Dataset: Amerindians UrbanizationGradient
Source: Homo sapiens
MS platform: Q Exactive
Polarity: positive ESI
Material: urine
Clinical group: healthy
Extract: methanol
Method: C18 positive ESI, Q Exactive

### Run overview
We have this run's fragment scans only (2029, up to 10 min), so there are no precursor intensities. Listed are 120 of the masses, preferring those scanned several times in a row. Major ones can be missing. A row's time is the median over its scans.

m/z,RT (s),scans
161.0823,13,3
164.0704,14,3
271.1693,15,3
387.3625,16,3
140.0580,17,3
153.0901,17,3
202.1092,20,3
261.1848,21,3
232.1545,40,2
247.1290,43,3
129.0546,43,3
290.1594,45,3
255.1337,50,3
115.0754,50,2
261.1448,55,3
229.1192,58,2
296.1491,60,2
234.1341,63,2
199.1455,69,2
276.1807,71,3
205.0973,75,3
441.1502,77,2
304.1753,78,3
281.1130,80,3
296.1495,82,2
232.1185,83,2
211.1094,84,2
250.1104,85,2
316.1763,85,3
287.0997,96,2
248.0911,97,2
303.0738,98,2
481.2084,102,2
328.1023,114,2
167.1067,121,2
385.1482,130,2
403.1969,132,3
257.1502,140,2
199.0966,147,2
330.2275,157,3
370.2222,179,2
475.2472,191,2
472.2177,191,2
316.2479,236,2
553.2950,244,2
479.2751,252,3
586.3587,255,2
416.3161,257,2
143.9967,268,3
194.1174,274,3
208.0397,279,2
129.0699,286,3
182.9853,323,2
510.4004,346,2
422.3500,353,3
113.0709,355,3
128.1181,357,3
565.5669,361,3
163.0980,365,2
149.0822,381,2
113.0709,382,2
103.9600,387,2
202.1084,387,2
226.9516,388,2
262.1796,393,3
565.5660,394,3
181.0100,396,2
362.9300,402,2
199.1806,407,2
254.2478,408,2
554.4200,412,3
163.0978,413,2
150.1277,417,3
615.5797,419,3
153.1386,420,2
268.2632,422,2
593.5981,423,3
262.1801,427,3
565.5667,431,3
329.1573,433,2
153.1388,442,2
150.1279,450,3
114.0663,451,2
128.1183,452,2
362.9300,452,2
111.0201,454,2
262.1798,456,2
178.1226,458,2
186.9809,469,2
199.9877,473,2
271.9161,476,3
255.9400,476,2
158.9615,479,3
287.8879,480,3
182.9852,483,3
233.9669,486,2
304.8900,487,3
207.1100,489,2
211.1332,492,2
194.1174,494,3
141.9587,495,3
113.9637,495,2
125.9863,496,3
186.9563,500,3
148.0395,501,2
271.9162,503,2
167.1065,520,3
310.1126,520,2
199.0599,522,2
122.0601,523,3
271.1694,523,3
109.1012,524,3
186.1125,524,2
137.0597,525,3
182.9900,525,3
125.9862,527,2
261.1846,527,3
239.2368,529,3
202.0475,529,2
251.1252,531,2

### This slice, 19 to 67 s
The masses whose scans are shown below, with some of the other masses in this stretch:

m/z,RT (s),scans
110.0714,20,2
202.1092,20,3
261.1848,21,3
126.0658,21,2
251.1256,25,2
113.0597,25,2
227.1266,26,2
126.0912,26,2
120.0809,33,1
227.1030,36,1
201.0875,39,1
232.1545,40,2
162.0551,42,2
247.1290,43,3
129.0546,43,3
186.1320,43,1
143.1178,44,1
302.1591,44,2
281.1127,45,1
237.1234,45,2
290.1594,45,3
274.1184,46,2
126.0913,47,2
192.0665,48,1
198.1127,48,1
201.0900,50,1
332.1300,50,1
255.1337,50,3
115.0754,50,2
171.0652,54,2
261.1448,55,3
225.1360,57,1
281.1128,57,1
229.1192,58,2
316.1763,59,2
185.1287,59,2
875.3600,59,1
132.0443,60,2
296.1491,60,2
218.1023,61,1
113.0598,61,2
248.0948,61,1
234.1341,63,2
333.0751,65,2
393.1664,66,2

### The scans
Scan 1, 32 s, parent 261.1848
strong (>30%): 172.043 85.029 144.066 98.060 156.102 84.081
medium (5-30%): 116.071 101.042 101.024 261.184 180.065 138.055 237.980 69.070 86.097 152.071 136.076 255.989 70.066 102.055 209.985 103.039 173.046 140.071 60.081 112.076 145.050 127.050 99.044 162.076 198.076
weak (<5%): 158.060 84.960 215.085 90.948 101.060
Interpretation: Fragments with one fitting formula: 99.044 C5H7O2+, 86.097 C5H12N+, 85.029 C4H5O2+, 84.081 C5H10N+, 70.066 C4H8N+, 69.070 C5H9+, 60.081 C3H10N+. Possible markers: 85.029 (the acylcarnitine marker), 84.081 (lysine or pipecolate immonium). No formula scored well. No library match.

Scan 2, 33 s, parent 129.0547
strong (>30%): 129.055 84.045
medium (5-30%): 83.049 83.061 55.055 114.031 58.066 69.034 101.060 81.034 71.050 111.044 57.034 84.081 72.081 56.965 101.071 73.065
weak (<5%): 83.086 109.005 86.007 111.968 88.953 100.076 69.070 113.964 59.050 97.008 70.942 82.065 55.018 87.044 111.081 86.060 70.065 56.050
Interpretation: Neutral losses: CO to 101.060, CH2O2 to 83.049, C2H4O2 to 69.034, C2H2O3 to 55.055. Fragments with one fitting formula: 111.044 C6H7O2+, 101.060 C5H9O2+, 87.044 C4H7O2+, 84.045 C4H6NO+, 83.061 C4H7N2+, 83.049 C5H7O+, 81.034 C5H5O+, 73.065 C4H9O+, 71.050 C4H7O+, 69.070 C5H9+, 69.034 C4H5O+, 59.050 C3H7O+, 57.034 C3H5O+, 56.050 C3H6N+, 55.055 C4H7+, 55.018 C3H3O+. Possible markers: 84.045 (glutamate or glutamine fragment). No formula scored well. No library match.

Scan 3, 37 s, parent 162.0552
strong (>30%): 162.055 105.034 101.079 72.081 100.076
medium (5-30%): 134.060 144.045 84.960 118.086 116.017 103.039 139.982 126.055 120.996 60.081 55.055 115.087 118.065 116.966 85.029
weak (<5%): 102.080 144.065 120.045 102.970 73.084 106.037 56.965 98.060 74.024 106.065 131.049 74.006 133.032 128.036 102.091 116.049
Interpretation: Ion formula probably C9H8NO2+.

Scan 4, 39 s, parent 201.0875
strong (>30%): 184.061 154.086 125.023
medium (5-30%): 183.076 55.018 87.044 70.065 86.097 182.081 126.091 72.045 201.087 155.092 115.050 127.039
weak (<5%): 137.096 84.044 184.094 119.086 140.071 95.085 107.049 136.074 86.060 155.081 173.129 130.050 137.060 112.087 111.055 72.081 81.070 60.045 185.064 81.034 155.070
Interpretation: The ion is C8H13N2O4+. Estimated probability 0.97.
Fragment ions: 55.018: C3H3O+; 70.065: C4H8N+; 72.045: C3H6NO+; 84.044: C4H6NO+; 86.097: C5H12N+; 87.044: C4H7O2+; 115.050: C4H7N2O2+ loss of C4H6O2; 125.023: C6H5O3+ loss of C2H8N2O; 126.091: C7H12NO+ loss of CHNO3; 127.039: C6H7O3+ loss of C2H6N2O; 183.076: C8H11N2O3+ loss of H2O; 184.061: C8H10NO4+ loss of NH3; 201.087: precursor

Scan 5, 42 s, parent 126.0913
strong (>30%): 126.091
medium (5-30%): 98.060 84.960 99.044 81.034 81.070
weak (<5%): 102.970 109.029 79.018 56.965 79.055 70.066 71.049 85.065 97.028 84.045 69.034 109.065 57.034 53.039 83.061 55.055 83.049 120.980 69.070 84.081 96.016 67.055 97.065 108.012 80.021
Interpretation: The ion is C7H12NO+. May be an in-source fragment.

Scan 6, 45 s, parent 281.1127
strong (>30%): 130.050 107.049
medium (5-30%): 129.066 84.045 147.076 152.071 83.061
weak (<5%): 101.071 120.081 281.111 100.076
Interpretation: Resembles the [M+H]+ spectrum of Phenylacetylglutamine (NC(=O)CCC(NC(=O)Cc1ccccc1)C(=O)O, m/z 265.1183); the precursor differs by +O. Ion C13H17N2O5+, neutral C13H16N2O5. Reads as an extra oxygen (hydroxylated or oxidized form).
Fragment ions: 83.061: C4H7N2+; 84.045: C4H6NO+; 100.076: C5H10NO+; 101.071: C4H9N2O+; 107.049: C7H7O+; 129.066: C5H9N2O2+; 130.050: C5H8NO3+; 147.076: C5H11N2O3+; 152.071: C8H10NO2+; 281.111: precursor

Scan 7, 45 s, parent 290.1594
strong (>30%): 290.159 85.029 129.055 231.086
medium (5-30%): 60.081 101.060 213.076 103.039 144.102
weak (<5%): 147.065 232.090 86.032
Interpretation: Tentatively the lipid CAR 6:1;O2 (C13H23NO6, [M+H]+). Estimated probability 0.76.
Fragment ions: 60.081: C3H10N+; 85.029: C4H5O2+; 101.060: C5H9O2+; 103.039: C4H7O3+; 129.055: C6H9O3+; 144.102: C7H14NO2+; 213.076: C10H13O5+; 231.086: C10H15O6+ loss of C3H9N; 290.159: precursor

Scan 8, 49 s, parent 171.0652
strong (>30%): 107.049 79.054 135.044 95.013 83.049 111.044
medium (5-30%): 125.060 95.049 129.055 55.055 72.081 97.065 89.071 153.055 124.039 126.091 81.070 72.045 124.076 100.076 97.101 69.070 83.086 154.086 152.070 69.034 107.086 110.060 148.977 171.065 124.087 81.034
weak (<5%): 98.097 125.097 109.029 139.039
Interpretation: Tentatively 3,4-dihydroxyphenylglycol, OCC(O)c1ccc(O)c(O)c1 or a related isomer (C8H10O4, [M+H]+). Estimated probability 0.59.
Fragment ions: 55.055: C4H7+; 69.034: C4H5O+; 69.070: C5H9+; 79.054: C6H7+ loss of C2H4O4; 81.034: C5H5O+ loss of C3H6O3; 81.070: C6H9+ loss of C2H2O4; 83.049: C5H7O+ loss of C3H4O3; 83.086: C6H11+ loss of C2O4; 95.013: C5H3O2+ loss of C3H8O2; 95.049: C6H7O+ loss of C2H4O3; 97.065: C6H9O+ loss of C2H2O3; 107.049: C7H7O+ loss of CH2O2 + H2O; 109.029: C6H5O2+ loss of C2H6O2; 111.044: C6H7O2+ loss of C2H4O2; 125.060: C7H9O2+ loss of CH2O2; 129.055: C6H9O3+ loss of C2H2O; 135.044: C8H7O2+ loss of 2 H2O; 139.039: C7H7O3+ loss of CH4O; 153.055: C8H9O3+ loss of H2O; 171.065: precursor
Ranked candidates for C8H10O4 [M+H]+: 3,4-dihydroxyphenylglycol, OCC(O)c1ccc(O)c(O)c1 (0.31); 1,6-Dihydroxy-4-methylcyclohexa-2,4-diene-1-carboxylic acid, CC1=CC(O)C(O)(C(=O)O)C=C1 (0.08); 1,6-dihydroxy-2-methylcyclohexa-2,4-dienecarboxylic acid, CC1=CC=CC(O)C1(O)C(=O)O (0.04); something else (0.57)

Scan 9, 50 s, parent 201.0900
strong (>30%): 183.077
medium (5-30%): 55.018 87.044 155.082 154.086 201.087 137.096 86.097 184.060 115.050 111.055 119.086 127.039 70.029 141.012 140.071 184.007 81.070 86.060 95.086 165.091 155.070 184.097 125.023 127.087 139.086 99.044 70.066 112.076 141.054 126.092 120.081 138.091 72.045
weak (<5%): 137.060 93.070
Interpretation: Fragments with one fitting formula: 137.096 C9H13O+, 126.092 C7H12NO+, 120.081 C8H10N+, 119.086 C9H11+, 99.044 C5H7O2+, 95.086 C7H11+, 87.044 C4H7O2+, 86.097 C5H12N+, 81.070 C6H9+, 70.066 C4H8N+, 55.018 C3H3O+. No formula scored well. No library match.

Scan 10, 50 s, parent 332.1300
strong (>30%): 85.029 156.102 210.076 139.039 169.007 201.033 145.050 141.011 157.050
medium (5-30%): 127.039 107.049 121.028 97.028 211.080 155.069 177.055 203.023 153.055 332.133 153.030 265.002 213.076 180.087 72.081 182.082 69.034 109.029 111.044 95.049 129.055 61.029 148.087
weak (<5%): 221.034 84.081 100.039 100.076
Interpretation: Fragments with one fitting formula: 156.102 C8H14NO2+, 153.055 C8H9O3+, 145.050 C6H9O4+, 139.039 C7H7O3+, 129.055 C6H9O3+, 127.039 C6H7O3+, 111.044 C6H7O2+, 109.029 C6H5O2+, 107.049 C7H7O+, 97.028 C5H5O2+, 95.049 C6H7O+, 85.029 C4H5O2+, 72.081 C4H10N+, 69.034 C4H5O+, 61.029 C2H5O2+. No formula scored well. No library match.

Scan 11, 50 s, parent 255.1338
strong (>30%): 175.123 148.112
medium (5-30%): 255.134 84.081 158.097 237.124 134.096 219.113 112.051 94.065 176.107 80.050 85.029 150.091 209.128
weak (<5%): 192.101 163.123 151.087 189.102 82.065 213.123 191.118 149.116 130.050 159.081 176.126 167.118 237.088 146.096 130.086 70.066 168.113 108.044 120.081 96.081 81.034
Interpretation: Tentatively pyrraline, NC(CCCCn1c(C=O)ccc1CO)C(=O)O (C12H18N2O4, [M+H]+). Estimated probability 0.68. Class: Carboxylic acids and derivatives.
Fragment ions: 80.050: C5H6N+; 82.065: C5H8N+; 84.081: C5H10N+; 85.029: C4H5O2+; 94.065: C6H8N+; 134.096: C9H12N+; 148.112: C10H14N+; 150.091: C9H12NO+; 151.087: C8H11N2O+; 158.097: C11H12N+; 163.123: C10H15N2+ loss of C2H4O4; 175.123: C11H15N2+ loss of CH4O4; 176.107: C11H14NO+ loss of CH5NO3; 189.102: C11H13N2O+; 192.101: C11H14NO2+ loss of CH5NO2; 209.128: C11H17N2O2+ loss of CH2O2; 219.113: C12H15N2O2+ loss of 2 H2O; 237.124: C12H17N2O3+ loss of H2O; 255.134: precursor
Ranked candidates for C12H18N2O4 [M+H]+: pyrraline, NC(CCCCn1c(C=O)ccc1CO)C(=O)O (0.68); NC(CCCCc1cc(CO)[nH]c1C=O)C(=O)O (0.04); something else (0.28)

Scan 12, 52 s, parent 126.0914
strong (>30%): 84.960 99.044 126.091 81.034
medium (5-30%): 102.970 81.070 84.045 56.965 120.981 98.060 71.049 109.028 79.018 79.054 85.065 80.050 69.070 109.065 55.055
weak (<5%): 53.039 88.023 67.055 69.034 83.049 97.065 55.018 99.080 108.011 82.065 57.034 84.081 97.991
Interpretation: The ion is C7H12NO+. A better scan would help confirm this. Some main peaks are unassigned, so the spectrum may be mixed.

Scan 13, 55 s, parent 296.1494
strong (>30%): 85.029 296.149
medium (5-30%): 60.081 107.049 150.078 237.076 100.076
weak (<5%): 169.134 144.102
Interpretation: Likely formula C15H21NO5 ([M+H]+, ion C15H22NO5+). Estimated probability 0.86.
Fragment ions: 60.081: C3H10N+; 85.029: C4H5O2+; 100.076: C5H10NO+; 107.049: C7H7O+; 237.076: C12H13O5+ loss of C3H9N; 296.149: precursor
Ranked candidates for C15H21NO5 [M+H]+: 4-hydroxyphenylacetoylcarnitine, C[N+](C)(C)CC(CC(=O)[O-])OC(=O)Cc1ccc(O)cc1 (0.26); something else (0.74)

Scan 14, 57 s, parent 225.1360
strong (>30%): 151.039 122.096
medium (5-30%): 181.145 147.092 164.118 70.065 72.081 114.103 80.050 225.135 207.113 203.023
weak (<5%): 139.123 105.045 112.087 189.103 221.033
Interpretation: Fragments with one fitting formula: 164.118 C9H14N3+, 147.092 C9H11N2+, 122.096 C8H12N+, 114.103 C5H12N3+, 80.050 C5H6N+, 72.081 C4H10N+, 70.065 C4H8N+. No formula scored well. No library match.

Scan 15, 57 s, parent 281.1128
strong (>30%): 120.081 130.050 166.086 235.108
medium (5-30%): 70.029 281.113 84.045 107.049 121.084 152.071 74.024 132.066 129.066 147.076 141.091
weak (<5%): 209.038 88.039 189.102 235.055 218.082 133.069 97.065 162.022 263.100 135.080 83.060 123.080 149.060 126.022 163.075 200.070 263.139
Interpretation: Tentatively beta-aspartyl-phenylalanine, NC(CC(=O)NC(Cc1ccccc1)C(=O)O)C(=O)O (C13H16N2O5, [M+H]+). Estimated probability 0.56.
Fragment ions: 70.029: C3H4NO+; 74.024: C2H4NO2+; 84.045: C4H6NO+; 88.039: C3H6NO2+; 107.049: C7H7O+; 120.081: C8H10N+; 129.066: C5H9N2O2+; 130.050: C5H8NO3+; 132.066: C5H10NO3+; 141.091: C8H13O2+; 147.076: C5H11N2O3+; 152.071: C8H10NO2+; 166.086: C9H12NO2+; 189.102: C11H13N2O+ loss of C2H4O4; 235.108: C12H15N2O3+ loss of CH2O2; 281.113: precursor
Ranked candidates for C13H16N2O5 [M+H]+: beta-aspartyl-phenylalanine, NC(CC(=O)NC(Cc1ccccc1)C(=O)O)C(=O)O (0.56); Asp-Phe, NC(CC(=O)O)C(=O)NC(Cc1ccccc1)C(=O)O (0.05); something else (0.39)

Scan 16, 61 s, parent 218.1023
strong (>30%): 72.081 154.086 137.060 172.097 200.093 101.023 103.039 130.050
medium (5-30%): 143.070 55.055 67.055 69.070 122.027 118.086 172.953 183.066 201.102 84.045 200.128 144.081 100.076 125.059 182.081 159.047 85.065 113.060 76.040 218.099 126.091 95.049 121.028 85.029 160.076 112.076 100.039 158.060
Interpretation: Likely formula C9H15NO5 ([M+H]+, ion C9H16NO5+). Estimated probability 0.99. Class: Carboxylic acids and derivatives.
Fragment ions: 55.055: C4H7+; 67.055: C5H7+; 69.070: C5H9+; 72.081: C4H10N+; 76.040: C2H6NO2+; 84.045: C4H6NO+; 85.029: C4H5O2+; 85.065: C5H9O+; 95.049: C6H7O+; 100.039: C4H6NO2+; 100.076: C5H10NO+; 101.023: C4H5O3+; 103.039: C4H7O3+; 112.076: C6H10NO+; 113.060: C6H9O2+; 118.086: C5H12NO2+; 121.028: C7H5O2+; 125.059: C7H9O2+ loss of C2H7NO3; 126.091: C7H12NO+ loss of C2H4O4; 130.050: C5H8NO3+ loss of C4H8O2; 137.060: C8H9O2+; 143.070: C7H11O3+ loss of C2H5NO2; 154.086: C8H12NO2+ loss of CH2O2 + H2O; 172.097: C8H14NO3+ loss of CH2O2; 182.081: C9H12NO3+ loss of 2 H2O; 183.066: C9H11O4+ loss of H2O + NH3; 200.093: C9H14NO4+ loss of H2O
Ranked candidates for C9H15NO5 [M+H]+: 2-(3-carboxypropanoylamino)-3-methylbutanoic acid, CC(C)C(NC(=O)CCC(=O)O)C(=O)O (0.28); O=C(O)CCCCCC(=O)NCC(=O)O (in silico) (0.03); something else (0.69)

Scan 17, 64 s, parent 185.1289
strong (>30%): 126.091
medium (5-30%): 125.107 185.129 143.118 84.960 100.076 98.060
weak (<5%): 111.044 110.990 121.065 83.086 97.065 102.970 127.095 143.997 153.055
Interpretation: [M+H]+ of C9H16N2O2, probably N-[3-(2-oxopyrrolidin-1-yl)propyl]acetamide, CC(=O)NCCCN1CCCC1=O. Estimated probability 0.73. Class: Pyrrolidines.
Fragment ions: 98.060: C5H8NO+ loss of C4H9NO; 100.076: C5H10NO+ loss of C4H7NO; 125.107: C7H13N2+ loss of C2H4O2; 126.091: C7H12NO+ (*CCCN1CCCC1=O); 143.118: C7H15N2O+ loss of C2H2O; 185.129: precursor
Ranked candidates for C9H16N2O2 [M+H]+: N-[3-(2-oxopyrrolidin-1-yl)propyl]acetamide, CC(=O)NCCCN1CCCC1=O (0.73); something else (0.27)

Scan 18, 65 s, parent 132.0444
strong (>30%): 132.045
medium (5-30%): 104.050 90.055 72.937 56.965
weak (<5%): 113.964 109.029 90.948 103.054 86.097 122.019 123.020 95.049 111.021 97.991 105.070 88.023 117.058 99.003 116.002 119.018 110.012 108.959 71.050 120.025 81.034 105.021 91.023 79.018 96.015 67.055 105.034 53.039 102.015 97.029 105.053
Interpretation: Ion formula probably C8H6NO+. The call may need more than this one scan.

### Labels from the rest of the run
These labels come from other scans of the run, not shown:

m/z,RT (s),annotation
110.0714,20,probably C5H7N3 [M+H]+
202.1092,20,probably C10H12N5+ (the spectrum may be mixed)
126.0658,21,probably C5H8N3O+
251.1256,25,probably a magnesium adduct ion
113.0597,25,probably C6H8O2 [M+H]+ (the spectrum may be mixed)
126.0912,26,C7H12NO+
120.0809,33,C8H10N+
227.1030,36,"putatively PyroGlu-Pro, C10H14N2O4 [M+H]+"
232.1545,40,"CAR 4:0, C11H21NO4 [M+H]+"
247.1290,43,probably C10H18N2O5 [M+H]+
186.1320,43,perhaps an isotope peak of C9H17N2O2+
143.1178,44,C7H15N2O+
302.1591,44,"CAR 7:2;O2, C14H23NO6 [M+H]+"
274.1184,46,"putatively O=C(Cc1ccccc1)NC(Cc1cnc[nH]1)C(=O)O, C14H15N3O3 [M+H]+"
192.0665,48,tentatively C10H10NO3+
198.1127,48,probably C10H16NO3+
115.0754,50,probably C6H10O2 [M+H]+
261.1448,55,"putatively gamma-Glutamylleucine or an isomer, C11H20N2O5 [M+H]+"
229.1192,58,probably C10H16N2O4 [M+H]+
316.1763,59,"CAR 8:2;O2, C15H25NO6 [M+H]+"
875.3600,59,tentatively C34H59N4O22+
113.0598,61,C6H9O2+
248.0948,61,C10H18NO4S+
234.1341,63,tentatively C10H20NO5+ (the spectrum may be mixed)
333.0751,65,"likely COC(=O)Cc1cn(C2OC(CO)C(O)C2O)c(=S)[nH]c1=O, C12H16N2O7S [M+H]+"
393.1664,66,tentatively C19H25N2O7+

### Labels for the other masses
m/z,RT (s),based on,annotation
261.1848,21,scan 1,not assigned
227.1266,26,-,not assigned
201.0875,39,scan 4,C8H13N2O4+
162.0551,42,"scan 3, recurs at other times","tentatively C9H8NO2+ (perhaps background, or a peak's tail)"
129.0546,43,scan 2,not assigned
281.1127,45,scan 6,probably C13H16N2O5 [M+H]+
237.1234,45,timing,probably [M+H-H2O]+ of the molecule that gives 255.1337 (tentatively pyrraline)
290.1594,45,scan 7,"tentatively CAR 6:1;O2, C13H23NO6 [M+H]+"
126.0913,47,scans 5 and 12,probably C7H12NO+
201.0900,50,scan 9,not assigned
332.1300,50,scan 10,not assigned
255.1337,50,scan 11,"tentatively pyrraline, C12H18N2O4 [M+H]+"
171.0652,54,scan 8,"tentatively 3,4-dihydroxyphenylglycol or an isomer, C8H10O4 [M+H]+"
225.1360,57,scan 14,not assigned
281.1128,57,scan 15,"tentatively beta-aspartyl-phenylalanine, C13H16N2O5 [M+H]+"
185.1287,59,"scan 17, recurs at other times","likely N-[3-(2-oxopyrrolidin-1-yl)propyl]acetamide, C9H16N2O2 [M+H]+ (perhaps background, or a peak's tail)"
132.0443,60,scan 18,tentatively C8H6NO+
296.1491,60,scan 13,probably C15H21NO5 [M+H]+
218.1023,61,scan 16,probably C9H15NO5 [M+H]+

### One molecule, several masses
- At 50 s, 2 masses probably come from one molecule, tentatively pyrraline (C12H18N2O4): 255.1337 [M+H]+ and 237.1234 [M+H-H2O]+.